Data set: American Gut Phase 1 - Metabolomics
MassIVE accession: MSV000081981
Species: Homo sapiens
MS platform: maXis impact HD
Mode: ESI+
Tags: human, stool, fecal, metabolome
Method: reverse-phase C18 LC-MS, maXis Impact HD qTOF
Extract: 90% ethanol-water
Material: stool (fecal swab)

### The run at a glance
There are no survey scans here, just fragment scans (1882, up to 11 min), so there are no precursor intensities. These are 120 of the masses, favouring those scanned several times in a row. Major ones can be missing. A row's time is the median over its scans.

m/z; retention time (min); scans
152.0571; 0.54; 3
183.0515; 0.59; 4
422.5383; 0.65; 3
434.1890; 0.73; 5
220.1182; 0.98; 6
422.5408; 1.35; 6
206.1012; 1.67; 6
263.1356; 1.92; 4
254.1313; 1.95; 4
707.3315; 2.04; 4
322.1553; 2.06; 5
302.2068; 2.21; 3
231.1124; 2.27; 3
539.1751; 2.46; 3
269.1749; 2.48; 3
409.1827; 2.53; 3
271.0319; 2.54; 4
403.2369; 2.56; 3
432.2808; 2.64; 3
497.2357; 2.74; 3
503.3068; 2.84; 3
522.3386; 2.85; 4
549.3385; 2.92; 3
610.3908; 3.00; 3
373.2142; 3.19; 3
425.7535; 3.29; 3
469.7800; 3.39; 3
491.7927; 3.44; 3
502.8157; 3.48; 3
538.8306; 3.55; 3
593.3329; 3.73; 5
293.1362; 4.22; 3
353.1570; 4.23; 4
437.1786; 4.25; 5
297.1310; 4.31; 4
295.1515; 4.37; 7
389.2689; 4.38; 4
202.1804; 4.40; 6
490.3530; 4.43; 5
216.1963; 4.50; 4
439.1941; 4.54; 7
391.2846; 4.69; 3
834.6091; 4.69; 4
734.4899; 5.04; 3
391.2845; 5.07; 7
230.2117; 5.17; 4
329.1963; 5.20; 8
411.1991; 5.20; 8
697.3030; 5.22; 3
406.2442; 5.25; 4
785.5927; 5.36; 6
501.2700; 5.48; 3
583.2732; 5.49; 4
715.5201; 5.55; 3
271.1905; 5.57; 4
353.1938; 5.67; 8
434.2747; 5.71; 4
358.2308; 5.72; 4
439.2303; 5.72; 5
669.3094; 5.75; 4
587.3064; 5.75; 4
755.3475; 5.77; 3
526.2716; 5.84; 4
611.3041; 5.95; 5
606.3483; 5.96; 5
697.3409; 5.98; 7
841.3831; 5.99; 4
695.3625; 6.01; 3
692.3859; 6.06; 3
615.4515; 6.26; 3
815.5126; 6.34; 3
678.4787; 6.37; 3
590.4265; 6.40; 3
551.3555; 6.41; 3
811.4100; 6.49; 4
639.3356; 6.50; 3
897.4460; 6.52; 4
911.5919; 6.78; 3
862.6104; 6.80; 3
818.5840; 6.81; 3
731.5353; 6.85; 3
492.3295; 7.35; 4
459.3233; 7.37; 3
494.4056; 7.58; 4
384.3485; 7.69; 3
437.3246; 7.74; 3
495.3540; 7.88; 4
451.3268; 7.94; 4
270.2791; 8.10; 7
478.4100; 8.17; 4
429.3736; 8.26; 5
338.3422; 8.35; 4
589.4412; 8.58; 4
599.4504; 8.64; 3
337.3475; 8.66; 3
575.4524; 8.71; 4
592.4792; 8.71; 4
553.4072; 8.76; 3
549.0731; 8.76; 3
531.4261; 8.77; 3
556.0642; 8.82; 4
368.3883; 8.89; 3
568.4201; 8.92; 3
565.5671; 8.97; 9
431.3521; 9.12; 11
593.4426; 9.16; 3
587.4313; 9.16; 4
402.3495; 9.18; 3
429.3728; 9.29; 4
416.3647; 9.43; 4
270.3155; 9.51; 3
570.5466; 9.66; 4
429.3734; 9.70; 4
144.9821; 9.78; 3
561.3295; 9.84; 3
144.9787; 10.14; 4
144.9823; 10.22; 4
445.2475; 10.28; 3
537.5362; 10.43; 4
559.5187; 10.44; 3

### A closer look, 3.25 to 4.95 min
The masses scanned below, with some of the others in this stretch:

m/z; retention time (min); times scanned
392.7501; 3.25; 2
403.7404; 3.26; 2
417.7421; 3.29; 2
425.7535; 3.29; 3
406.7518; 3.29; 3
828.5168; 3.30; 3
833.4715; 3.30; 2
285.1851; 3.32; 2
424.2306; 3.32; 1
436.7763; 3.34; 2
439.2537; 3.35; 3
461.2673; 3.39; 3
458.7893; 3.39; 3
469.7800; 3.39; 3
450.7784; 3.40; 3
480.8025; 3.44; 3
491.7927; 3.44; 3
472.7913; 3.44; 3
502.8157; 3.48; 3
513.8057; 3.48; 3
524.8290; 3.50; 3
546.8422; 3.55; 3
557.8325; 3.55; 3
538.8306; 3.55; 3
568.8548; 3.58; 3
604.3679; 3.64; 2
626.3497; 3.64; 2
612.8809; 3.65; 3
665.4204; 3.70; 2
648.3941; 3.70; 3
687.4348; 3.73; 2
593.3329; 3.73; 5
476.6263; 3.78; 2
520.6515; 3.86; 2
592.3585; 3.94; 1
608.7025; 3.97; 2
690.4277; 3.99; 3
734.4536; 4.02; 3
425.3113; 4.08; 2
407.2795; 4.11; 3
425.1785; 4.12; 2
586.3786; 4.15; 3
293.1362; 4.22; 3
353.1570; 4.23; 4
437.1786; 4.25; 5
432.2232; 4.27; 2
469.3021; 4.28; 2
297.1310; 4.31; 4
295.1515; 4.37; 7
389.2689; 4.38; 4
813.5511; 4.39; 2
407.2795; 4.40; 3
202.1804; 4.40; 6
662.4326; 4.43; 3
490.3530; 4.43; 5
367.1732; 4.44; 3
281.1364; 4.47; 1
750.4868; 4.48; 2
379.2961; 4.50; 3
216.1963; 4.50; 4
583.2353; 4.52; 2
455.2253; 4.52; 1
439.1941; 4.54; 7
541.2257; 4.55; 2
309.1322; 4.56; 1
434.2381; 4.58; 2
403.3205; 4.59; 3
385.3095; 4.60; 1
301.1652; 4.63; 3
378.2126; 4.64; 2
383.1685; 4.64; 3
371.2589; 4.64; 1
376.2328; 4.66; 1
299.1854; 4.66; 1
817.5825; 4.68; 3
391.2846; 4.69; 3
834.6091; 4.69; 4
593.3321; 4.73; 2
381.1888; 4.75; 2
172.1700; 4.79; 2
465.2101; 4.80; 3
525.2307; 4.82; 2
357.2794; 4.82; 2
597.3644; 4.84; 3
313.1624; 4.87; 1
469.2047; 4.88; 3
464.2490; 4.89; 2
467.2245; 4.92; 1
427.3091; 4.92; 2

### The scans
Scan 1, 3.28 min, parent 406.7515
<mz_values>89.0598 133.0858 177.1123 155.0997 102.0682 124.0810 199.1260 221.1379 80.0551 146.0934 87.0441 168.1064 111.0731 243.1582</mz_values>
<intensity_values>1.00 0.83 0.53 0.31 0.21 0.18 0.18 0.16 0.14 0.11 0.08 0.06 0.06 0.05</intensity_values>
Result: Low-mass fragments fit 89.0598 C4H9O2+, 87.0441 C4H7O2+. Formula: undetermined. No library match.

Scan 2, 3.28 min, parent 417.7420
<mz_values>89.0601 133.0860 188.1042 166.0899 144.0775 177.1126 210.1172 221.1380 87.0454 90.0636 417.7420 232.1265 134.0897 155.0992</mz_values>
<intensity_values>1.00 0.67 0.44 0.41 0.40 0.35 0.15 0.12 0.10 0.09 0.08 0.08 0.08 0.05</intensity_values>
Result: Low-mass fragments fit 89.0601 C4H9O2+. Formula: undetermined. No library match.

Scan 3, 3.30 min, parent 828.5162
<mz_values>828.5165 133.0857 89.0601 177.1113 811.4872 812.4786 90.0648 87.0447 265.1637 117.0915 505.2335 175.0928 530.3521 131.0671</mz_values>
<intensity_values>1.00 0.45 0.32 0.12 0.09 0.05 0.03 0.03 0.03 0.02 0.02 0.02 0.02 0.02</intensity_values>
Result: Tentatively OCCOCCOCCOCCOCCOCCOCCOCCOCCOCCOCCOCCOCCOCCOCCOCCOCCOCCO (C36H74O19, [M+NH4]+). (p = 0.62).
Peaks:
- 828.5165 C36H78NO19+ precursor
- 117.0915 C6H13O2+
- 89.0601 C4H9O2+
- 87.0447 C4H7O2+
Ranked candidates for C36H74O19 [M+NH4]+:
- OCCOCCOCCOCCOCCOCCOCCOCCOCCOCCOCCOCCOCCOCCOCCOCCOCCOCCO 0.62
- other 0.38

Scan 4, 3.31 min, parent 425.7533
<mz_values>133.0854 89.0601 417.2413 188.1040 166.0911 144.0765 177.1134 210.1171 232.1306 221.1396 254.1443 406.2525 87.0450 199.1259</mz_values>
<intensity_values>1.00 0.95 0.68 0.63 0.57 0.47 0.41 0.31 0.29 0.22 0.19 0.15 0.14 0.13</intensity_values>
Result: Low-mass fragments fit 144.0765 C5H10N3O2+, 89.0601 C4H9O2+. Formula: undetermined. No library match.

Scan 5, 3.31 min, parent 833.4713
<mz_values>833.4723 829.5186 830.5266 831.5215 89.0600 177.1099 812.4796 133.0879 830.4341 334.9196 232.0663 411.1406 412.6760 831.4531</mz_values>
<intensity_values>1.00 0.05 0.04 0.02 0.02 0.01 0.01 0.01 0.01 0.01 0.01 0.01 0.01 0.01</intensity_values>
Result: Elutes with scan 3, and the two masses fit one molecule, C36H74O19, as [M+NH4]+ there and [M+Na]+ here. That would make the ion C36H74NaO19+.

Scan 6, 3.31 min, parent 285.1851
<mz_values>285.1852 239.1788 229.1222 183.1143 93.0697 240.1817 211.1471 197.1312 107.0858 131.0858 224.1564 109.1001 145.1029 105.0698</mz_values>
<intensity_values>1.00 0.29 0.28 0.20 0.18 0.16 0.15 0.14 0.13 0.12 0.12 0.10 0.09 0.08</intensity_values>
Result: Composition C19H25O2+; not identified further. This scan alone may not settle the call.

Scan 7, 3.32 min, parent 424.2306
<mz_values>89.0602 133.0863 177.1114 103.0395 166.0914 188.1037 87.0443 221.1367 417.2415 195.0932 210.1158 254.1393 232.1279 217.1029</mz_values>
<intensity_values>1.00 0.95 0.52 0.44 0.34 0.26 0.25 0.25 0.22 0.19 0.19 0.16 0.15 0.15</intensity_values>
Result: Probably not a sample metabolite as such: magnesium adduct ion, MgC16H37N4O5Cl+. (p = 0.66)

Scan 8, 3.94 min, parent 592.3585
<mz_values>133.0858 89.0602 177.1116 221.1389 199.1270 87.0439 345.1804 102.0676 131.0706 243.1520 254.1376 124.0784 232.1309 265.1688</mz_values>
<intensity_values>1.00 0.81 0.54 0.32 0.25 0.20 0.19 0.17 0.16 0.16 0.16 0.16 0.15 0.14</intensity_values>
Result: Low-mass fragments fit 131.0706 C6H11O3+, 89.0602 C4H9O2+, 87.0439 C4H7O2+. Formula: undetermined. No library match.

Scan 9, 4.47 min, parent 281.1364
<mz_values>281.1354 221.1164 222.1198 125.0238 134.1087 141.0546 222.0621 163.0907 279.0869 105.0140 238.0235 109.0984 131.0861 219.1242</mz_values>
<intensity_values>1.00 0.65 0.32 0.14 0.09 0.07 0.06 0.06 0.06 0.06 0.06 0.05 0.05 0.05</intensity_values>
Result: Ion formula probably C13H22NaO5+. Another ion of the same compound would help confirm this.

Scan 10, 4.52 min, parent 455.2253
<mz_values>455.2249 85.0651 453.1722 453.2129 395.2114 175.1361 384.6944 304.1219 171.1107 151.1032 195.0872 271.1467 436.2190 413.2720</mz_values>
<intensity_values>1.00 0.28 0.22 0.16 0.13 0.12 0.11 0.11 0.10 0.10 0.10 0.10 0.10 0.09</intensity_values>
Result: Ion formula probably C21H36NaO9+. Another ion of the same compound would help confirm this.

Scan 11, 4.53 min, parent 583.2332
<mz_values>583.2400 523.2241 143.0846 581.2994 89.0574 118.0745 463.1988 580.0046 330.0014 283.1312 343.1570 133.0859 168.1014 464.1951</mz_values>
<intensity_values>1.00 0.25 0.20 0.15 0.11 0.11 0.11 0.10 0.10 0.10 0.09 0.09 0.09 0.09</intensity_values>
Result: Formula: undetermined. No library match.

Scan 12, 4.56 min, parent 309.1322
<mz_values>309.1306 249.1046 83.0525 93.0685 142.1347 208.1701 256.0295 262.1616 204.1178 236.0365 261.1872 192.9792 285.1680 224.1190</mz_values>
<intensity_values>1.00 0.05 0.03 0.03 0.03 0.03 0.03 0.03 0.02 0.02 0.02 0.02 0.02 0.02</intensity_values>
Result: Ion formula probably C14H22NaO6+. This scan alone may not settle the call.

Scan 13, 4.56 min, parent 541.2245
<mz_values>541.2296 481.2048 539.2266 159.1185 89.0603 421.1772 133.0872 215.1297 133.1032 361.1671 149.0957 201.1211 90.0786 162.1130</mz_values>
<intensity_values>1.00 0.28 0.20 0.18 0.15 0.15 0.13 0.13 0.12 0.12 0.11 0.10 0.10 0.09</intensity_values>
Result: Precursor loses C2H4O2 to 481.2048. Low-mass fragments fit 162.1130 C7H16NO3+, 89.0603 C4H9O2+. Formula: undetermined. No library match.

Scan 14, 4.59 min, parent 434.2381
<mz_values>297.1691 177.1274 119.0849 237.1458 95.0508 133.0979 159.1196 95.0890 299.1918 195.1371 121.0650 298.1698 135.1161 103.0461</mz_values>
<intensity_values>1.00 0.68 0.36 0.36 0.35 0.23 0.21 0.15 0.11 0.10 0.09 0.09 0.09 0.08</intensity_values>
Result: Composition C20H36NO9+; not identified further. This scan alone may not settle the call. (p = 0.96).
Peaks:
- 297.1691 C16H25O5+
- 177.1274 C12H17O+
- 135.1161 C10H15+
- 121.0650 C8H9O+
- 119.0849 C9H11+

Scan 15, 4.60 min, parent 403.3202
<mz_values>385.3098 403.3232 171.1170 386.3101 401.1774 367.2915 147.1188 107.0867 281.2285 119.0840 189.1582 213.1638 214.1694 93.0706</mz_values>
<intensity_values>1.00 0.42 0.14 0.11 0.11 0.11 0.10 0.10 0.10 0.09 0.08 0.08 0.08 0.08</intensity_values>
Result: Ion formula probably C26H43O3+. (p = 0.85).
Peaks:
- 403.3232 C26H43O3+ precursor
- 385.3098 C26H41O2+ (loss of H2O)
- 213.1638 C16H21+
- 171.1170 C13H15+
- 93.0706 C7H9+

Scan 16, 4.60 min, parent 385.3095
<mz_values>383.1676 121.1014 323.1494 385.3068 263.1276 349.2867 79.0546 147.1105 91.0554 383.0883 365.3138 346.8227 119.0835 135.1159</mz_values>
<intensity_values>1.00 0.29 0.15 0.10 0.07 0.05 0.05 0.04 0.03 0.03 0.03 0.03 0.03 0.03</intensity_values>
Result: Ion formula probably C26H41O2+. This scan alone may not settle the call. Some main peaks are unassigned, so the spectrum may be mixed.

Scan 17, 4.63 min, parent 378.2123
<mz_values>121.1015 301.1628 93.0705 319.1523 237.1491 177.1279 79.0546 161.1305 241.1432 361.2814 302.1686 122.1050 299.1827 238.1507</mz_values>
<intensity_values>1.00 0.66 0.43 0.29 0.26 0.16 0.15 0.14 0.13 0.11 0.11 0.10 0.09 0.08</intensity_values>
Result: Composition C17H32NO8+; not identified further. This scan alone may not settle the call. (p = 0.94).
Peaks:
- 241.1432 C13H21O4+
- 237.1491 C14H21O3+
- 177.1279 C12H17O+
- 121.1015 C9H13+
- 93.0705 C7H9+
- 79.0546 C6H7+

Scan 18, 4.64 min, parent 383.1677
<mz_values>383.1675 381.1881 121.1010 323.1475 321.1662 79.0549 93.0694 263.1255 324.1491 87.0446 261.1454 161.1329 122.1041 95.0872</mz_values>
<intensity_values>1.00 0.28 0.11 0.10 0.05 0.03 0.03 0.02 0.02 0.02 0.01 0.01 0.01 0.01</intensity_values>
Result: Likely formula C17H28O8 ([M+Na]+, ion C17H28NaO8+).

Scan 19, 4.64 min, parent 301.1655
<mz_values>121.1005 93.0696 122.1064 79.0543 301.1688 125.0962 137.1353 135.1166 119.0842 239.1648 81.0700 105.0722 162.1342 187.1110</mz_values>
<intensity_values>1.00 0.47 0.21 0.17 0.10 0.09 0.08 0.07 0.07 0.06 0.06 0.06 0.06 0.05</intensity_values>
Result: Likely formula C15H24O6 ([M+H]+, ion C15H25O6+). This scan alone may not settle the call. (p = 0.74).
Peaks:
- 239.1648 C14H23O3+ (loss of CH2O3)
- 187.1110 C13H15O+
- 135.1166 C10H15+
- 125.0962 C8H13O+
- 121.1005 C9H13+
- 93.0696 C7H9+
- 81.0700 C6H9+
- 79.0543 C6H7+

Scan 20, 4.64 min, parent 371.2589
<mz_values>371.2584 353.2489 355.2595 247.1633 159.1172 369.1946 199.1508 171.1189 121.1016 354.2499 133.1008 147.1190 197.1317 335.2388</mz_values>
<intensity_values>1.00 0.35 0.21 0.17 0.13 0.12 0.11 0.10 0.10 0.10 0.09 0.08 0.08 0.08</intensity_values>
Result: Composition C24H35O3+; not identified further.

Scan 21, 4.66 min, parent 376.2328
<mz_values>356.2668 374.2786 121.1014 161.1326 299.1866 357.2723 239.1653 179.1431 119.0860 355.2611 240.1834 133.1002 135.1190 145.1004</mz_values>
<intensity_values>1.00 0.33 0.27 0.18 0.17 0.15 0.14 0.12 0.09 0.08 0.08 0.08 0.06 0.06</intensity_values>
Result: Ion formula probably C18H34NO7+. This scan alone may not settle the call. Some main peaks are unassigned, so the spectrum may be mixed.

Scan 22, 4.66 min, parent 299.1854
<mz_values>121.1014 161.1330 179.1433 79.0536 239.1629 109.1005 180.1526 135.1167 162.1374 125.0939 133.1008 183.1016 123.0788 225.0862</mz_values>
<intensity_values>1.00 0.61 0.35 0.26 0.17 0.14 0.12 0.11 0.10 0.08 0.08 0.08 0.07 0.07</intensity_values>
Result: Likely formula C16H26O5 ([M+H]+, ion C16H27O5+). (p = 0.71).
Peaks:
- 183.1016 C10H15O3+
- 179.1433 C12H19O+
- 161.1330 C12H17+
- 135.1167 C10H15+
- 121.1014 C9H13+
- 109.1005 C8H13+
- 79.0536 C6H7+
Ranked candidates for C16H26O5 [M+H]+:
- COC1OC(OC(C)=O)C23OCCC2C(C)CCC3C1C 0.31
- CC(=O)OCCCC(=O)C1(C)CC(OC(C)=O)CC1(C)C 0.21
- CC(=O)OCCCC12OC1(C)CC(OC(C)=O)CC2(C)C 0.03
- other 0.45

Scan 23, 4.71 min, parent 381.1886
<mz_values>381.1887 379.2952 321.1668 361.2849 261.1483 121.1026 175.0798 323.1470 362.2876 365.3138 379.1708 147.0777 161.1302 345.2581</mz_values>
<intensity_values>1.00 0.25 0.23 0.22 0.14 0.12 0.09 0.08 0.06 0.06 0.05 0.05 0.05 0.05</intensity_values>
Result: Likely formula C18H30O7 ([M+Na]+, ion C18H30NaO7+).

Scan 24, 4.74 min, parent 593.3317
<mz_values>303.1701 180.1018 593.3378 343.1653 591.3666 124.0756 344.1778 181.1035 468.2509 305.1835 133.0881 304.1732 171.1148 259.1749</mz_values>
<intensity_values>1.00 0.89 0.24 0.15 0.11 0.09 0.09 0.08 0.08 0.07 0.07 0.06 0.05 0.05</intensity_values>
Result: Tentatively Urobilinogen, CCC1=C(C)C(Cc2[nH]c(Cc3[nH]c(CC4NC(=O)C(C)=C4CC)c(C)c3CCC(=O)O)c(CCC(=O)O)c2C)NC1=O (C33H44N4O6, [M+H]+). (p = 0.61). Likely class: Tetrapyrroles and derivatives.
Peaks:
- 593.3378 C33H45N4O6+ precursor
- 343.1653 C19H23N2O4+
- 303.1701 C17H23N2O3+
- 180.1018 C10H14NO2+
- 124.0756 C7H10NO+
Ranked candidates for C33H44N4O6 [M+H]+:
- Urobilinogen, CCC1=C(C)C(Cc2[nH]c(Cc3[nH]c(CC4NC(=O)C(C)=C4CC)c(C)c3CCC(=O)O)c(CCC(=O)O)c2C)NC1=O 0.61
- CCC1=C(C)C(Cc2[nH]c(Cc3[nH]c(CC4NC(=O)C(CC)=C4C)c(C)c3CCC(=O)O)c(CCC(=O)O)c2C)NC1=O 0.06
- other 0.33

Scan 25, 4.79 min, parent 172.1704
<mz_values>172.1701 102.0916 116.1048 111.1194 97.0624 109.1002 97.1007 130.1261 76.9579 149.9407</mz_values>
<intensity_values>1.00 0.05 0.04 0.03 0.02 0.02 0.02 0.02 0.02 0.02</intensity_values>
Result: Composition C10H22NO+; not identified further. This scan alone may not settle the call.

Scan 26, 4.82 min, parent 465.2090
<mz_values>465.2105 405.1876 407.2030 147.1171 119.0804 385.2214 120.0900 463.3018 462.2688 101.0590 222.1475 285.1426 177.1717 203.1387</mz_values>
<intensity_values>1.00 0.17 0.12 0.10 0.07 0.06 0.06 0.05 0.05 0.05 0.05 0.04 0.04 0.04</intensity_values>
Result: Ion formula probably C22H34NaO9+. This scan alone may not settle the call.

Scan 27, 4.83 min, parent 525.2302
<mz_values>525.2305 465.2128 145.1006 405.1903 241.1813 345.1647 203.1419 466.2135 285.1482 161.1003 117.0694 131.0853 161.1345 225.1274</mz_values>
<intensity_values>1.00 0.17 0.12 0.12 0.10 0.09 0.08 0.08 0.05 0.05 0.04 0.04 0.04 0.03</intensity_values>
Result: Ion formula probably C24H38NaO11+. (p = 0.57).
Peaks:
- 525.2305 C24H38NaO11+ precursor
- 465.2128 C24H33O9+
- 405.1903 C22H29O7+
- 285.1482 C18H21O3+
- 225.1274 C16H17O+
- 145.1006 C11H13+
- 131.0853 C10H11+
- 117.0694 C9H9+

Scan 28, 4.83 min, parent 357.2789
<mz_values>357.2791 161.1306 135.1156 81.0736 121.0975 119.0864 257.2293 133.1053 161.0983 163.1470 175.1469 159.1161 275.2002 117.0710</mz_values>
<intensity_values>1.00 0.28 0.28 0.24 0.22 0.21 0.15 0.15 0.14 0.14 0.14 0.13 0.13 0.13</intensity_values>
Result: Composition C24H37O2+; not identified further. Some main peaks are unassigned, so the spectrum may be mixed.

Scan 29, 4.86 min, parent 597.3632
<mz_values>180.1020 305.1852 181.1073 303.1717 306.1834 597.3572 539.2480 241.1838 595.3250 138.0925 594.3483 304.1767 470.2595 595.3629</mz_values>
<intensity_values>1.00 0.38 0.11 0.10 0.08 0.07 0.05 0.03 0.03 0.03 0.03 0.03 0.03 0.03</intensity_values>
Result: Tentatively Stercobilinogen, CCC1C(=O)NC(Cc2[nH]c(Cc3[nH]c(CC4NC(=O)C(C)C4CC)c(C)c3CCC(=O)O)c(CCC(=O)O)c2C)C1C (C33H48N4O6, [M+H]+). (p = 0.70).
Peaks:
- 180.1020 C10H14NO2+
Ranked candidates for C33H48N4O6 [M+H]+:
- Stercobilinogen, CCC1C(=O)NC(Cc2[nH]c(Cc3[nH]c(CC4NC(=O)C(C)C4CC)c(C)c3CCC(=O)O)c(CCC(=O)O)c2C)C1C 0.70
- other 0.30

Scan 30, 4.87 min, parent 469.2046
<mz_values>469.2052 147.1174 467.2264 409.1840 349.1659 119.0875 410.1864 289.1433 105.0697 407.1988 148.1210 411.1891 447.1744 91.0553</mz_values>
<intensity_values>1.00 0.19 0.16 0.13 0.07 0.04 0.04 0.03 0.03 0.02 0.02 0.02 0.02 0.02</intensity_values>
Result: Composition C21H34NaO10+; not identified further. This scan alone may not settle the call. (p = 0.93).
Peaks:
- 469.2052 C21H34NaO10+ precursor
- 409.1840 C19H30NaO8+ (loss of C2H4O2)
- 349.1659 C19H25O6+
- 147.1174 C11H15+
- 105.0697 C8H9+
- 91.0553 C7H7+

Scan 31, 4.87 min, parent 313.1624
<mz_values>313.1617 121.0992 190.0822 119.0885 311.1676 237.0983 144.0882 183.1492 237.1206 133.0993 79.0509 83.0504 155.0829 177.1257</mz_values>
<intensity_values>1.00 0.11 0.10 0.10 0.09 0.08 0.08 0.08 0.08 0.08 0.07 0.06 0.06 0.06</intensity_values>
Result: Ion formula probably C14H26NaO6+. Another ion of the same compound would help confirm this.

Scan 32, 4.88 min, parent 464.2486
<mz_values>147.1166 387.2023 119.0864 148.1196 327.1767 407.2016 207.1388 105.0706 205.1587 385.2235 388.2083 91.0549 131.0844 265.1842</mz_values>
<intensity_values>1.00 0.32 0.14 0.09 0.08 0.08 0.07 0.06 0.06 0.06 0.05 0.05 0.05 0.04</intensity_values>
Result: Ion formula probably C21H38NO10+. (p = 0.66).
Peaks:
- 387.2023 C19H31O8+ (loss of C2H7NO2)
- 385.2235 C20H33O7+ (loss of CH5NO3)
- 207.1388 C13H19O2+
- 205.1587 C14H21O+
- 147.1166 C11H15+
- 119.0864 C9H11+
- 105.0706 C8H9+
- 91.0549 C7H7+

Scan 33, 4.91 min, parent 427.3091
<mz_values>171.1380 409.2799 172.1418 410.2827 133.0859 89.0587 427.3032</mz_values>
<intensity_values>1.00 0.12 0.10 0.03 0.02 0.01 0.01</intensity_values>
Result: Low-mass fragments fit 171.1380 C10H19O2+. Tentative formulas, best first: C22H43N4O2S+ 0.11. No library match.

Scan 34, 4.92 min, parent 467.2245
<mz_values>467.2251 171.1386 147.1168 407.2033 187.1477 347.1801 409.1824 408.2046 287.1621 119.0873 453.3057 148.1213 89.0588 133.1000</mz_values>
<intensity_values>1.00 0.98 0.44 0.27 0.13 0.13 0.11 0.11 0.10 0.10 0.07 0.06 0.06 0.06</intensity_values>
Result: Ion formula probably C22H36NaO9+. This scan alone may not settle the call. (p = 0.79).
Peaks:
- 467.2251 C22H36NaO9+ precursor
- 409.1824 C19H30NaO8+ (loss of C3H6O)
- 407.2033 C20H32NaO7+ (loss of C2H4O2)
- 287.1621 C16H24NaO3+
- 187.1477 C14H19+
- 171.1386 C10H19O2+
- 147.1168 C11H15+

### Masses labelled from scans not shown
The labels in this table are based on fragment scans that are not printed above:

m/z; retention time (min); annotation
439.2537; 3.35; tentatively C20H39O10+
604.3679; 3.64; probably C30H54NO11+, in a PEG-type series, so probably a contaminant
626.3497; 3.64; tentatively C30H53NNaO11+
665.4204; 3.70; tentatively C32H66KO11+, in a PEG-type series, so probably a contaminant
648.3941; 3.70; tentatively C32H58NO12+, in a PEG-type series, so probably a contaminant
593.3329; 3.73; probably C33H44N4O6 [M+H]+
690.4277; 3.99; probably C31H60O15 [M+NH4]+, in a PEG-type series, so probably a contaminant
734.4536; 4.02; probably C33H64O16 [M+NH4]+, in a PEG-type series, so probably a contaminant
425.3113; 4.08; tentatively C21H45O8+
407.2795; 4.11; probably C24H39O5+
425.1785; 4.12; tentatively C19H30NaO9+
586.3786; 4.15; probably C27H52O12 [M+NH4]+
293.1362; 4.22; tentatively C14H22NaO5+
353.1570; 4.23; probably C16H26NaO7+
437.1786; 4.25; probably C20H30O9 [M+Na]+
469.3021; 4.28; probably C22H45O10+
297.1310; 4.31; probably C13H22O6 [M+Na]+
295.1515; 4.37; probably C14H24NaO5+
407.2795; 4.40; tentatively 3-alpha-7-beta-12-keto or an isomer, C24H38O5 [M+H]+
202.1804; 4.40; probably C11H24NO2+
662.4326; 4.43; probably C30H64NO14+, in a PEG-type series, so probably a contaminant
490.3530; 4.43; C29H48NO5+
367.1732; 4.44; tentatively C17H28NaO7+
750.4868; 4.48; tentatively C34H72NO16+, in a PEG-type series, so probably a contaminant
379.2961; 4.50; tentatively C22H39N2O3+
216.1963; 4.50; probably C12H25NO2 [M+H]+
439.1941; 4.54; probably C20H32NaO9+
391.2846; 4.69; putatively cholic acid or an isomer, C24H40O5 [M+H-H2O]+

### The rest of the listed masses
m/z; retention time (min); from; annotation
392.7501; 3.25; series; probably a PEG-type polymer or detergent, in a series with steps of C2H4O
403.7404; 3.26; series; probably a PEG-type polymer or detergent, in a series with steps of C2H4O
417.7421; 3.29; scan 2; unknown
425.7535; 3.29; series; probably a PEG-type polymer or detergent, in a series with steps of C2H4O
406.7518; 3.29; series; probably a PEG-type polymer or detergent, in a series with steps of C2H4O
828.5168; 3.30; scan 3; tentatively OCCOCCOCCOCCOCCOCCOCCOCCOCCOCCOCCOCCOCCOCCOCCOCCOCCOCCO, C36H74O19 [M+NH4]+, usually a lab contaminant
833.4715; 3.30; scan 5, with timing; probably [M+Na]+ of the molecule that gives 828.5168 (C36H74O19), usually a lab contaminant
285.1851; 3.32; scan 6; probably C19H25O2+
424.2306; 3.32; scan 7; probably a magnesium adduct ion
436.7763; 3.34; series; probably a PEG-type polymer or detergent, in a series with steps of C2H4O
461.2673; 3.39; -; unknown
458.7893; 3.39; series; probably a PEG-type polymer or detergent, in a series with steps of C2H4O
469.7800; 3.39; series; probably a PEG-type polymer or detergent, in a series with steps of C2H4O
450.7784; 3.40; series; probably a PEG-type polymer or detergent, in a series with steps of C2H4O
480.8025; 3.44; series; probably a PEG-type polymer or detergent, in a series with steps of C2H4O
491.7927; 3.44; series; probably a PEG-type polymer or detergent, in a series with steps of C2H4O
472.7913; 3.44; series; probably a PEG-type polymer or detergent, in a series with steps of C2H4O
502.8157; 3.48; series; probably a PEG-type polymer or detergent, in a series with steps of C2H4O
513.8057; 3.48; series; probably a PEG-type polymer or detergent, in a series with steps of C2H4O
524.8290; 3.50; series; probably a PEG-type polymer or detergent, in a series with steps of C2H4O
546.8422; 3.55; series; probably a PEG-type polymer or detergent, in a series with steps of C2H4O
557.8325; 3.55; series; probably a PEG-type polymer or detergent, in a series with steps of C2H4O
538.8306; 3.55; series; probably a PEG-type polymer or detergent, in a series with steps of C2H4O
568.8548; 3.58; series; probably a PEG-type polymer or detergent, in a series with steps of C2H4O
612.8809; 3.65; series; probably a PEG-type polymer or detergent, in a series with steps of C2H4O
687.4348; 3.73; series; probably a PEG-type polymer or detergent, in a series with steps of C2H4O
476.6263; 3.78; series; probably a PEG-type polymer or detergent, in a series with steps of C2H4O
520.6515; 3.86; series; probably a PEG-type polymer or detergent, in a series with steps of C2H4O
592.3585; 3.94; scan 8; unknown
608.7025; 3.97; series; probably a PEG-type polymer or detergent, in a series with steps of C2H4O
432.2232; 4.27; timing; probably [M+NH4]+ of the molecule that gives 437.1786 (C20H30O9)
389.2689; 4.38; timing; probably [M+H-H2O]+ of the molecule that gives 407.2795 (tentatively 3-alpha-7-beta-12-keto or an isomer)
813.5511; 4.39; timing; probably [2M+H]+ of the molecule that gives 407.2795 (tentatively 3-alpha-7-beta-12-keto or an isomer)
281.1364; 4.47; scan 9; tentatively C13H22NaO5+
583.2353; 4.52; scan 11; unknown
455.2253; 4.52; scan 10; tentatively C21H36NaO9+
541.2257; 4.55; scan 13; unknown
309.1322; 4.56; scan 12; tentatively C14H22NaO6+
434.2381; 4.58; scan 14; probably C20H36NO9+
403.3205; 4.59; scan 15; tentatively C26H43O3+
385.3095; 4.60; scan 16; tentatively C26H41O2+ (the spectrum may be mixed)
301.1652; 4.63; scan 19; probably C15H24O6 [M+H]+
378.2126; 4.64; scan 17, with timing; probably [M+NH4]+ of the molecule that gives 383.1685 (C17H28O8)
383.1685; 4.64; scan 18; probably C17H28O8 [M+Na]+
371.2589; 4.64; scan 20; probably C24H35O3+
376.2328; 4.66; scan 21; tentatively C18H34NO7+ (the spectrum may be mixed)
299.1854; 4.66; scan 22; probably C16H26O5 [M+H]+
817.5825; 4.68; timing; probably [2M+H]+ of the molecule that gives 391.2846 (putatively cholic acid or an isomer)
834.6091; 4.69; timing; probably [2M+NH4]+ of the molecule that gives 391.2846 (putatively cholic acid or an isomer)
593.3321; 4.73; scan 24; tentatively Urobilinogen, C33H44N4O6 [M+H]+
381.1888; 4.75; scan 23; probably C18H30O7 [M+Na]+
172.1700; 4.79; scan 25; probably C10H22NO+
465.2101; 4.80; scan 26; tentatively C22H34NaO9+
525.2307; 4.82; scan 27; tentatively C24H38NaO11+
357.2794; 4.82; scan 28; probably C24H37O2+ (the spectrum may be mixed)
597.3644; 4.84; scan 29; tentatively Stercobilinogen, C33H48N4O6 [M+H]+
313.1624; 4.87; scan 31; tentatively C14H26NaO6+
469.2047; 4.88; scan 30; probably C21H34NaO10+
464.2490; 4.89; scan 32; tentatively C21H38NO10+
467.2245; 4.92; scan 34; tentatively C22H36NaO9+
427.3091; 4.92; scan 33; unknown

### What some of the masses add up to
- At 3.30 min, 2 masses probably come from one molecule, tentatively OCCOCCOCCOCCOCCOCCOCCOCCOCCOCCOCCOCCOCCOCCOCCOCCOCCOCCO (C36H74O19), usually a lab contaminant: 828.5168 [M+NH4]+ and 833.4715 [M+Na]+.
- At 4.25 min, 2 masses probably come from one molecule, C20H30O9: 437.1786 [M+Na]+ and 432.2232 [M+NH4]+.
- At 4.40 min, 3 masses probably come from one molecule, tentatively 3-alpha-7-beta-12-keto or an isomer (C24H38O5): 407.2795 [M+H]+, 389.2689 [M+H-H2O]+ and 813.5511 [2M+H]+.
- At 4.64 min, 2 masses probably come from one molecule, C17H28O8: 383.1685 [M+Na]+ and 378.2126 [M+NH4]+.
- At 4.69 min, 3 masses probably come from one molecule, putatively cholic acid or an isomer (C24H40O5): 391.2846 [M+H-H2O]+, 817.5825 [2M+H]+ and 834.6091 [2M+NH4]+.